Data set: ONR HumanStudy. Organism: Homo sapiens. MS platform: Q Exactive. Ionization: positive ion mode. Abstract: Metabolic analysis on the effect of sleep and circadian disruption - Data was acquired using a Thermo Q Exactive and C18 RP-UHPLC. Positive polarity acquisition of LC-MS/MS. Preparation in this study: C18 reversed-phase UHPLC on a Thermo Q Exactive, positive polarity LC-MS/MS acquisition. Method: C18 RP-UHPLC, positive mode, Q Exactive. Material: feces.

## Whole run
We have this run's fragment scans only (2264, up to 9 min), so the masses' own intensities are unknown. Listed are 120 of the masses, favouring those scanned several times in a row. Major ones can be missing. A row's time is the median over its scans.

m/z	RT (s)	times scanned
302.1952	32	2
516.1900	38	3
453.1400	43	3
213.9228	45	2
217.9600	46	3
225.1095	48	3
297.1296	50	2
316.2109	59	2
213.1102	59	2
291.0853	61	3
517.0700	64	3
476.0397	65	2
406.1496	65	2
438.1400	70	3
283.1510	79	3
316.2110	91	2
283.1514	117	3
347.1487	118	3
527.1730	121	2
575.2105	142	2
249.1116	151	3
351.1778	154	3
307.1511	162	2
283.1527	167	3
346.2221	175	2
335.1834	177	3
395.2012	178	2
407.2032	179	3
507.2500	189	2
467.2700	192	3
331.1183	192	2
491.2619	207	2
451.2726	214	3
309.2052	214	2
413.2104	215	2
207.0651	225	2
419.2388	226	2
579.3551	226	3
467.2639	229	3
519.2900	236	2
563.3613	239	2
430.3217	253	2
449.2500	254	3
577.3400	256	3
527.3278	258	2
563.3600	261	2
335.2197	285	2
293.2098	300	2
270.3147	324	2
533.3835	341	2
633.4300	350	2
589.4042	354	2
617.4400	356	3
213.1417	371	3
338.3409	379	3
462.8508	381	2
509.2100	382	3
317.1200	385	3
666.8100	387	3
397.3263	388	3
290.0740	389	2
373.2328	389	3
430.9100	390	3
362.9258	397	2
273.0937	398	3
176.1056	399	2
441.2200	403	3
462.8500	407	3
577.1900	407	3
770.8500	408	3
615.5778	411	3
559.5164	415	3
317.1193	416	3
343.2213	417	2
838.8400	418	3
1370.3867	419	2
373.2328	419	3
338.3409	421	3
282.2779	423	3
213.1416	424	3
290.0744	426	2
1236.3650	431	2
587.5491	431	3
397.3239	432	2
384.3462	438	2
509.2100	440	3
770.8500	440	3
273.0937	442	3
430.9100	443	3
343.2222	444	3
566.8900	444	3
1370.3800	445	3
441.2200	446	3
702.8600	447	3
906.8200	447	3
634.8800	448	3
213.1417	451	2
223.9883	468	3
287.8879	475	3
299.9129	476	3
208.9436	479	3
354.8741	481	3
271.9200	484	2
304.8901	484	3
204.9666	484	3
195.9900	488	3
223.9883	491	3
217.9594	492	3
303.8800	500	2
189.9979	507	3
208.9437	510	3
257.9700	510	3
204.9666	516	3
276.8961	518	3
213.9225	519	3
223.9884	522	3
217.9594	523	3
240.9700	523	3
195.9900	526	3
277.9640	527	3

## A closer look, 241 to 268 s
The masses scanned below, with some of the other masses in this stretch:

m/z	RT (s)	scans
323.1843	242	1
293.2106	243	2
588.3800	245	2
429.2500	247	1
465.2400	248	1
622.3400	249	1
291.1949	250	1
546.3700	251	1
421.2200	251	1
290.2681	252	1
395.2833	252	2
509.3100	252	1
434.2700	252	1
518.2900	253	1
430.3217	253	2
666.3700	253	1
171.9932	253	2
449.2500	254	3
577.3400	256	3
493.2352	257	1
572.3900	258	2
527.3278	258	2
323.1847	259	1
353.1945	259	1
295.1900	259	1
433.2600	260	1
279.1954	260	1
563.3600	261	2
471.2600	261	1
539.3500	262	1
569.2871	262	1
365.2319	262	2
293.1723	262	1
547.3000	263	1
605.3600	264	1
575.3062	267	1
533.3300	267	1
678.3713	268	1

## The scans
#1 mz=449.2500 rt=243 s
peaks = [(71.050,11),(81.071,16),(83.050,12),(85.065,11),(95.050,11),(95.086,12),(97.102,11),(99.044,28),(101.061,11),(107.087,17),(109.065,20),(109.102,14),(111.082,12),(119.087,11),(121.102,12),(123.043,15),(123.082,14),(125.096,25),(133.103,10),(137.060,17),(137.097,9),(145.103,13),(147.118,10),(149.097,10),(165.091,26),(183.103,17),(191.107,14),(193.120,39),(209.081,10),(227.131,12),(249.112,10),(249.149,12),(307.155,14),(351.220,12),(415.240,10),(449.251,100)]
C23H38NaO7+; most likely C23H38O7 as [M+Na]+. No structure assigned. A better scan would help confirm this.
Peaks: 449.251 C23H38NaO7+ precursor; 351.220 C20H31O5+; 307.155 C17H23O5+; 249.149 C15H21O3+; 209.081 C11H13O4+; 193.120 C10H18NaO2+; 191.107 C12H15O2+; 183.103 C10H15O3+; 165.091 C10H13O2+; 149.097 C10H13O+; 147.118 C11H15+; 137.097 C9H13O+; 137.060 C8H9O2+; 133.103 C10H13+; 121.102 C9H13+; 119.087 C9H11+; 111.082 C7H11O+; 109.102 C8H13+; 109.065 C7H9O+; 107.087 C8H11+; 101.061 C5H9O2+; 99.044 C5H7O2+; 97.102 C7H13+; 95.086 C7H11+; 95.050 C6H7O+; 85.065 C5H9O+; 83.050 C5H7O+; 81.071 C6H9+; 71.050 C4H7O+

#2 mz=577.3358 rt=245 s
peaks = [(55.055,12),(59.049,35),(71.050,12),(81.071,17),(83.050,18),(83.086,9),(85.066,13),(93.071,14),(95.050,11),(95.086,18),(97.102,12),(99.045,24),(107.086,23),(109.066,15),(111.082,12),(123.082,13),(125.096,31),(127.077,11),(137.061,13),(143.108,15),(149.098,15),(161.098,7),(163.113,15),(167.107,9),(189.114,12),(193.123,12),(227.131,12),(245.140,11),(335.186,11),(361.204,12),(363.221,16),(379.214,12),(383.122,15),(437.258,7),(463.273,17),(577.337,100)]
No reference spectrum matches. Formula: undetermined. By mass alone: 143.108 C8H15O2+, 97.102 C7H13+, 95.086 C7H11+, 93.071 C7H9+, 83.086 C6H11+, 81.071 C6H9+, 59.049 C3H7O+, 55.055 C4H7+.

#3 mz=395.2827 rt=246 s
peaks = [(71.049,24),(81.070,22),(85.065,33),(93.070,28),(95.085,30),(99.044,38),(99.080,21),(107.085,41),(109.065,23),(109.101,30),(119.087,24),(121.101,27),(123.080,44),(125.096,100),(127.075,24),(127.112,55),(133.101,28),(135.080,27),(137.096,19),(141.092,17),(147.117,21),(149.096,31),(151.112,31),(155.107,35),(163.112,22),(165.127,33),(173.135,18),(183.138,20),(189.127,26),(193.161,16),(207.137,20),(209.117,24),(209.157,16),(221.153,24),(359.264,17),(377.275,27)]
Ion formula probably C23H39O5+. The call may need more than this one scan.
Peaks: 221.153 C14H21O2+; 209.117 C12H17O3+; 207.137 C13H19O2+; 189.127 C13H17O+; 183.138 C11H19O2+; 165.127 C11H17O+; 163.112 C11H15O+; 155.107 C9H15O2+; 151.112 C10H15O+; 149.096 C10H13O+; 147.117 C11H15+; 141.092 C8H13O2+; 137.096 C9H13O+; 135.080 C9H11O+; 133.101 C10H13+; 127.112 C8H15O+; 127.075 C7H11O2+; 121.101 C9H13+; 119.087 C9H11+; 109.101 C8H13+; 109.065 C7H9O+; 107.085 C8H11+; 99.080 C6H11O+; 99.044 C5H7O2+; 95.085 C7H11+; 93.070 C7H9+; 85.065 C5H9O+; 81.070 C6H9+; 71.049 C4H7O+

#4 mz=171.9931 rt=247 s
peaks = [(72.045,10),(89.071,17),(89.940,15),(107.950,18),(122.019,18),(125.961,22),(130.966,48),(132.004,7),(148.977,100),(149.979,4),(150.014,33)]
Likely inorganic or metal-containing ion.

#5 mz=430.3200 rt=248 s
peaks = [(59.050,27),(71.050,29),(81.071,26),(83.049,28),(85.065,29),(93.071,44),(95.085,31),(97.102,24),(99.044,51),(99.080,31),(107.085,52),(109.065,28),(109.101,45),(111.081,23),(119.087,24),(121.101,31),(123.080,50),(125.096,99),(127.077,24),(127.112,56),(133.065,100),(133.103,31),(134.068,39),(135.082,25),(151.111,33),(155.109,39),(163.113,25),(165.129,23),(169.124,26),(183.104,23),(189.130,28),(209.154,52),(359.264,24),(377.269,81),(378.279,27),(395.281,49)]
Ion formula probably C23H44NO6+. A better scan would help confirm this.
Peaks: 395.281 C23H39O5+; 377.269 C23H37O4+; 209.154 C13H21O2+; 165.129 C11H17O+; 163.113 C11H15O+; 151.111 C10H15O+; 135.082 C9H11O+; 133.103 C10H13+; 133.065 C9H9O+; 127.112 C8H15O+; 127.077 C7H11O2+; 121.101 C9H13+; 119.087 C9H11+; 111.081 C7H11O+; 109.101 C8H13+; 109.065 C7H9O+; 107.085 C8H11+; 99.080 C6H11O+; 99.044 C5H7O2+; 97.102 C7H13+; 95.085 C7H11+; 93.071 C7H9+; 85.065 C5H9O+; 83.049 C5H7O+; 81.071 C6H9+; 71.050 C4H7O+; 59.050 C3H7O+

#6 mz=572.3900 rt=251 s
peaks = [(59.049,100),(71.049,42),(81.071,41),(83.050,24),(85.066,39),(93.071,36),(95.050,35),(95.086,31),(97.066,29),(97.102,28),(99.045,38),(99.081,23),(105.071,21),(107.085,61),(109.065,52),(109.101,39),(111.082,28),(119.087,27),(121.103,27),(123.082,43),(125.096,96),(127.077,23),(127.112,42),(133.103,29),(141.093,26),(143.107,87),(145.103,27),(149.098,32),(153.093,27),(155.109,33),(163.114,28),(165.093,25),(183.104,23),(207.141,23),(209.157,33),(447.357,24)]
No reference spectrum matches. Formula: undetermined. By mass alone: 127.077 C7H11O2+, 121.103 C9H13+, 109.101 C8H13+, 97.102 C7H13+, 95.086 C7H11+, 93.071 C7H9+, 81.071 C6H9+, 59.049 C3H7O+.

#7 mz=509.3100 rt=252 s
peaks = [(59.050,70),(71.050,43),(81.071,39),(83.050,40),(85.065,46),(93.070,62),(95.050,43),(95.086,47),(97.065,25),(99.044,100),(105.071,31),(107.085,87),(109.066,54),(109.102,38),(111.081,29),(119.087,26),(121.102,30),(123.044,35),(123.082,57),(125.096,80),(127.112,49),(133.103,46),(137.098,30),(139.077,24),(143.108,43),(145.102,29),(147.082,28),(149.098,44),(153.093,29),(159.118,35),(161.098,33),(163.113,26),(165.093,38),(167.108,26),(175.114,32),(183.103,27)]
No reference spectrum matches. Formula: undetermined. By mass alone: 143.108 C8H15O2+, 137.098 C9H13O+, 121.102 C9H13+, 109.102 C8H13+, 95.086 C7H11+, 81.071 C6H9+, 59.050 C3H7O+.

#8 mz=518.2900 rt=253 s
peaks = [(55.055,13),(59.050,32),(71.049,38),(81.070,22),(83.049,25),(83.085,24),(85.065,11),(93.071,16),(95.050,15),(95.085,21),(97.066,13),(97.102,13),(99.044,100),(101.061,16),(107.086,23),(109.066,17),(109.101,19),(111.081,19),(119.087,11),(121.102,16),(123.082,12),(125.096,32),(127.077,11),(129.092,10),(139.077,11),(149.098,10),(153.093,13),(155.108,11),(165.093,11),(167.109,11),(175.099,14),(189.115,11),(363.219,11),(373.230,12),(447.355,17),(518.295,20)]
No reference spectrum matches. Tentative formulas, best first: C32H40NO5+, score 0.17. By mass alone: 127.077 C7H11O2+, 121.102 C9H13+, 109.101 C8H13+, 97.102 C7H13+, 93.071 C7H9+, 83.085 C6H11+, 59.050 C3H7O+, 55.055 C4H7+.

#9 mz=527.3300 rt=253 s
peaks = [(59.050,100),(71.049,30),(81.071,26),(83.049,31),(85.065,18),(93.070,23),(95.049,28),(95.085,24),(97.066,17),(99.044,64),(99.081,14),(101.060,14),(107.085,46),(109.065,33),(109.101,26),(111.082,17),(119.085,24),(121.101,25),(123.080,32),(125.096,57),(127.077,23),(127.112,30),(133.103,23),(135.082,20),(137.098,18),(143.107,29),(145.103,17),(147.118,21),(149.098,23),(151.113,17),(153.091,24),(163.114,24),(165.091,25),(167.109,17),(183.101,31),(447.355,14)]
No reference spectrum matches. Formula: undetermined. By mass alone: 151.113 C10H15O+, 127.077 C7H11O2+, 111.082 C7H11O+, 93.070 C7H9+, 81.071 C6H9+, 59.050 C3H7O+.

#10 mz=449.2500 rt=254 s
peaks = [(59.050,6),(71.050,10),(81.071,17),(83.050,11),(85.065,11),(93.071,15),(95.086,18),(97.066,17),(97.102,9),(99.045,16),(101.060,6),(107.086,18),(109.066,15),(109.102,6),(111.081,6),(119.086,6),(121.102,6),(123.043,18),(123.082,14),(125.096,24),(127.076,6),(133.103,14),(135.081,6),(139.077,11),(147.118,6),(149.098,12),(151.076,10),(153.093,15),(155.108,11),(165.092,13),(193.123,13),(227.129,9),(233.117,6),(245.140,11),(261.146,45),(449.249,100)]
C23H38NaO7+; most likely C23H38O7 as [M+Na]+. No structure assigned. A better scan would help confirm this.
Peaks: 449.249 C23H38NaO7+ precursor; 245.140 C12H21O5+; 233.117 C14H17O3+; 227.129 C12H19O4+; 193.123 C12H17O2+; 165.092 C10H13O2+; 155.108 C9H15O2+; 151.076 C9H11O2+; 147.118 C11H15+; 139.077 C8H11O2+; 135.081 C9H11O+; 127.076 C7H11O2+; 121.102 C9H13+; 119.086 C9H11+; 111.081 C7H11O+; 109.102 C8H13+; 109.066 C7H9O+; 107.086 C8H11+; 101.060 C5H9O2+; 99.045 C5H7O2+; 97.102 C7H13+; 97.066 C6H9O+; 95.086 C7H11+; 93.071 C7H9+; 85.065 C5H9O+; 83.050 C5H7O+; 81.071 C6H9+; 71.050 C4H7O+; 59.050 C3H7O+

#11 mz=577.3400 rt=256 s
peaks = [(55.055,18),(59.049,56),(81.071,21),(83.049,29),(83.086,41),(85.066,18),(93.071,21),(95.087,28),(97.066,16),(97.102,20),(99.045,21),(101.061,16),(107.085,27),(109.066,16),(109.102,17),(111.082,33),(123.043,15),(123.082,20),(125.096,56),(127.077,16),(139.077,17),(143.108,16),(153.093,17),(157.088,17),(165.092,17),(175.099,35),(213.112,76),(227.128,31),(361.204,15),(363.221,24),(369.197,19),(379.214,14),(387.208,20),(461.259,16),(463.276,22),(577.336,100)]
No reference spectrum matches. Formula: undetermined. By mass alone: 143.108 C8H15O2+, 127.077 C7H11O2+, 111.082 C7H11O+, 109.102 C8H13+, 97.102 C7H13+, 95.087 C7H11+, 93.071 C7H9+, 83.086 C6H11+, 81.071 C6H9+, 59.049 C3H7O+, 55.055 C4H7+.

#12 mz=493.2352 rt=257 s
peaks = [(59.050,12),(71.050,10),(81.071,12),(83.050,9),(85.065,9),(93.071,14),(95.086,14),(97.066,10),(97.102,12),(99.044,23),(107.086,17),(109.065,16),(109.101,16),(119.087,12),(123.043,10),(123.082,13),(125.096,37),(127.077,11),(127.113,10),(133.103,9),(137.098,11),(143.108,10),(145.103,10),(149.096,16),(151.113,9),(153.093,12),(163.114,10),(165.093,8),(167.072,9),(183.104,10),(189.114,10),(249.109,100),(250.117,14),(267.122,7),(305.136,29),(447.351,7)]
C24H38NaO9+; most likely C24H38O9 as [M+Na]+. No structure assigned.
Peaks: 249.109 C12H18NaO4+; 165.093 C10H13O2+; 149.096 C10H13O+; 133.103 C10H13+; 127.077 C7H11O2+; 119.087 C9H11+; 109.101 C8H13+; 109.065 C7H9O+; 107.086 C8H11+; 99.044 C5H7O2+; 97.102 C7H13+; 97.066 C6H9O+; 95.086 C7H11+; 93.071 C7H9+; 85.065 C5H9O+; 83.050 C5H7O+; 81.071 C6H9+; 71.050 C4H7O+; 59.050 C3H7O+

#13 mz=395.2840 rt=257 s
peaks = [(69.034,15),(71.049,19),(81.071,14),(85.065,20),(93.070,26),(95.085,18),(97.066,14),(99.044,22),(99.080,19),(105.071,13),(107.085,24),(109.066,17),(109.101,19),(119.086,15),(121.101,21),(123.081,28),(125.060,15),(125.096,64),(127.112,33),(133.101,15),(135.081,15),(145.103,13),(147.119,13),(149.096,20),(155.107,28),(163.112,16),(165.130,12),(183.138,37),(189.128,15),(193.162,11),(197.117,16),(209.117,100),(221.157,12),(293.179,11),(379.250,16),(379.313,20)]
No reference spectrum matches. Formula: undetermined. By mass alone: 121.101 C9H13+, 119.086 C9H11+, 81.071 C6H9+.

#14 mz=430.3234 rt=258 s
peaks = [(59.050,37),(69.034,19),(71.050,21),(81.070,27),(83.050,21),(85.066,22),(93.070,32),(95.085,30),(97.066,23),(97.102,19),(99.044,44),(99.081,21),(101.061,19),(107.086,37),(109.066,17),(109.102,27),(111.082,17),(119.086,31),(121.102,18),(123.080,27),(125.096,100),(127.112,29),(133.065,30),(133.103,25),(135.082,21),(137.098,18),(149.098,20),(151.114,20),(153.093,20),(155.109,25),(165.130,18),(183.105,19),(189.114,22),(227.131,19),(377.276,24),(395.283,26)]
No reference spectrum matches. Formula: undetermined. By mass alone: 121.102 C9H13+, 119.086 C9H11+, 111.082 C7H11O+, 109.102 C8H13+, 97.102 C7H13+, 59.050 C3H7O+.

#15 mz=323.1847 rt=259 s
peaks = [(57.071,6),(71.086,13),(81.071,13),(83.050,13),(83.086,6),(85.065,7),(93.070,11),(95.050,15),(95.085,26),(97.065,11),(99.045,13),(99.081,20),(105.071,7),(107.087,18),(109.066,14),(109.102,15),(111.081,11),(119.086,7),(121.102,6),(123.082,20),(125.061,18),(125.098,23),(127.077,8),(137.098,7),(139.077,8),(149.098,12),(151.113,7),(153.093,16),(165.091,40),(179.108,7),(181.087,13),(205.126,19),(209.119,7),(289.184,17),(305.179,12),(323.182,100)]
Ion formula probably C18H27O5+. The call may need more than this one scan.
Peaks: 323.182 C18H27O5+ precursor; 209.119 C12H17O3+; 181.087 C10H13O3+; 179.108 C11H15O2+; 165.091 C10H13O2+; 151.113 C10H15O+; 149.098 C10H13O+; 139.077 C8H11O2+; 137.098 C9H13O+; 127.077 C7H11O2+; 125.061 C7H9O2+; 121.102 C9H13+; 119.086 C9H11+; 111.081 C7H11O+; 109.102 C8H13+; 109.066 C7H9O+; 107.087 C8H11+; 105.071 C8H9+; 99.081 C6H11O+; 99.045 C5H7O2+; 97.065 C6H9O+; 95.085 C7H11+; 95.050 C6H7O+; 93.070 C7H9+; 85.065 C5H9O+; 83.086 C6H11+; 83.050 C5H7O+; 81.071 C6H9+; 71.086 C5H11+; 57.071 C4H9+

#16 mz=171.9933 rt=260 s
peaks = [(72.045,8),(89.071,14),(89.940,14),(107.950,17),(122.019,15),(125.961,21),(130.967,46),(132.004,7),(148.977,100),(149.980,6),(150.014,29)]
Likely inorganic or metal-containing ion.

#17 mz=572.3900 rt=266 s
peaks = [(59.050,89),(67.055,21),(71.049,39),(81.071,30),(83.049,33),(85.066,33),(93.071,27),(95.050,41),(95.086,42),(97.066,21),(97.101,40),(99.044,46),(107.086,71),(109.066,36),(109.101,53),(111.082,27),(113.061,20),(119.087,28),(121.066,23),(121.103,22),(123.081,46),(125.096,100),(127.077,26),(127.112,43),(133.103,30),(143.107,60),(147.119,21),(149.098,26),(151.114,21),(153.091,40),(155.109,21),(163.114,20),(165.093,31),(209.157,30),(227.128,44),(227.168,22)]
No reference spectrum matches. Formula: undetermined. By mass alone: 127.077 C7H11O2+, 121.103 C9H13+, 111.082 C7H11O+, 109.066 C7H9O+, 97.101 C7H13+, 93.071 C7H9+, 81.071 C6H9+, 67.055 C5H7+, 59.050 C3H7O+.

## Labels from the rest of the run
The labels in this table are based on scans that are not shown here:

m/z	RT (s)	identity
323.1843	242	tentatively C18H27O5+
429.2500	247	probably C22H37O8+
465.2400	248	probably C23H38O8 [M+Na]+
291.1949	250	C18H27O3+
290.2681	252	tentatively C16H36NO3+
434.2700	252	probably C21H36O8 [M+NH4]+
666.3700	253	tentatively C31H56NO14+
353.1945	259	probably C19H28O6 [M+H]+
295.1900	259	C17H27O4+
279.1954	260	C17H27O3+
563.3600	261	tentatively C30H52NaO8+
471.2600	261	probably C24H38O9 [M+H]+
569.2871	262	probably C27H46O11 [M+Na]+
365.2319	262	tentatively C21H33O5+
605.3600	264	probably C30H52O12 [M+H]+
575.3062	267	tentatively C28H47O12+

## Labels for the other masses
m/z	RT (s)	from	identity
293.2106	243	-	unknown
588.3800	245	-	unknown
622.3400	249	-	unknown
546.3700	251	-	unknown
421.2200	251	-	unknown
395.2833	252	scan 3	tentatively C23H39O5+
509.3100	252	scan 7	unknown
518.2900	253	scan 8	unknown
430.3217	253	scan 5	tentatively C23H44NO6+
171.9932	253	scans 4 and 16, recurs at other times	probably an inorganic or metal-containing ion (perhaps background, or a peak's tail)
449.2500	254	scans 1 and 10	probably C23H38O7 [M+Na]+
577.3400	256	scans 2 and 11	unknown
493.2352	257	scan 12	probably C24H38O9 [M+Na]+
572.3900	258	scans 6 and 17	unknown
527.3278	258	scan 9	unknown
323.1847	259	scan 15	tentatively C18H27O5+
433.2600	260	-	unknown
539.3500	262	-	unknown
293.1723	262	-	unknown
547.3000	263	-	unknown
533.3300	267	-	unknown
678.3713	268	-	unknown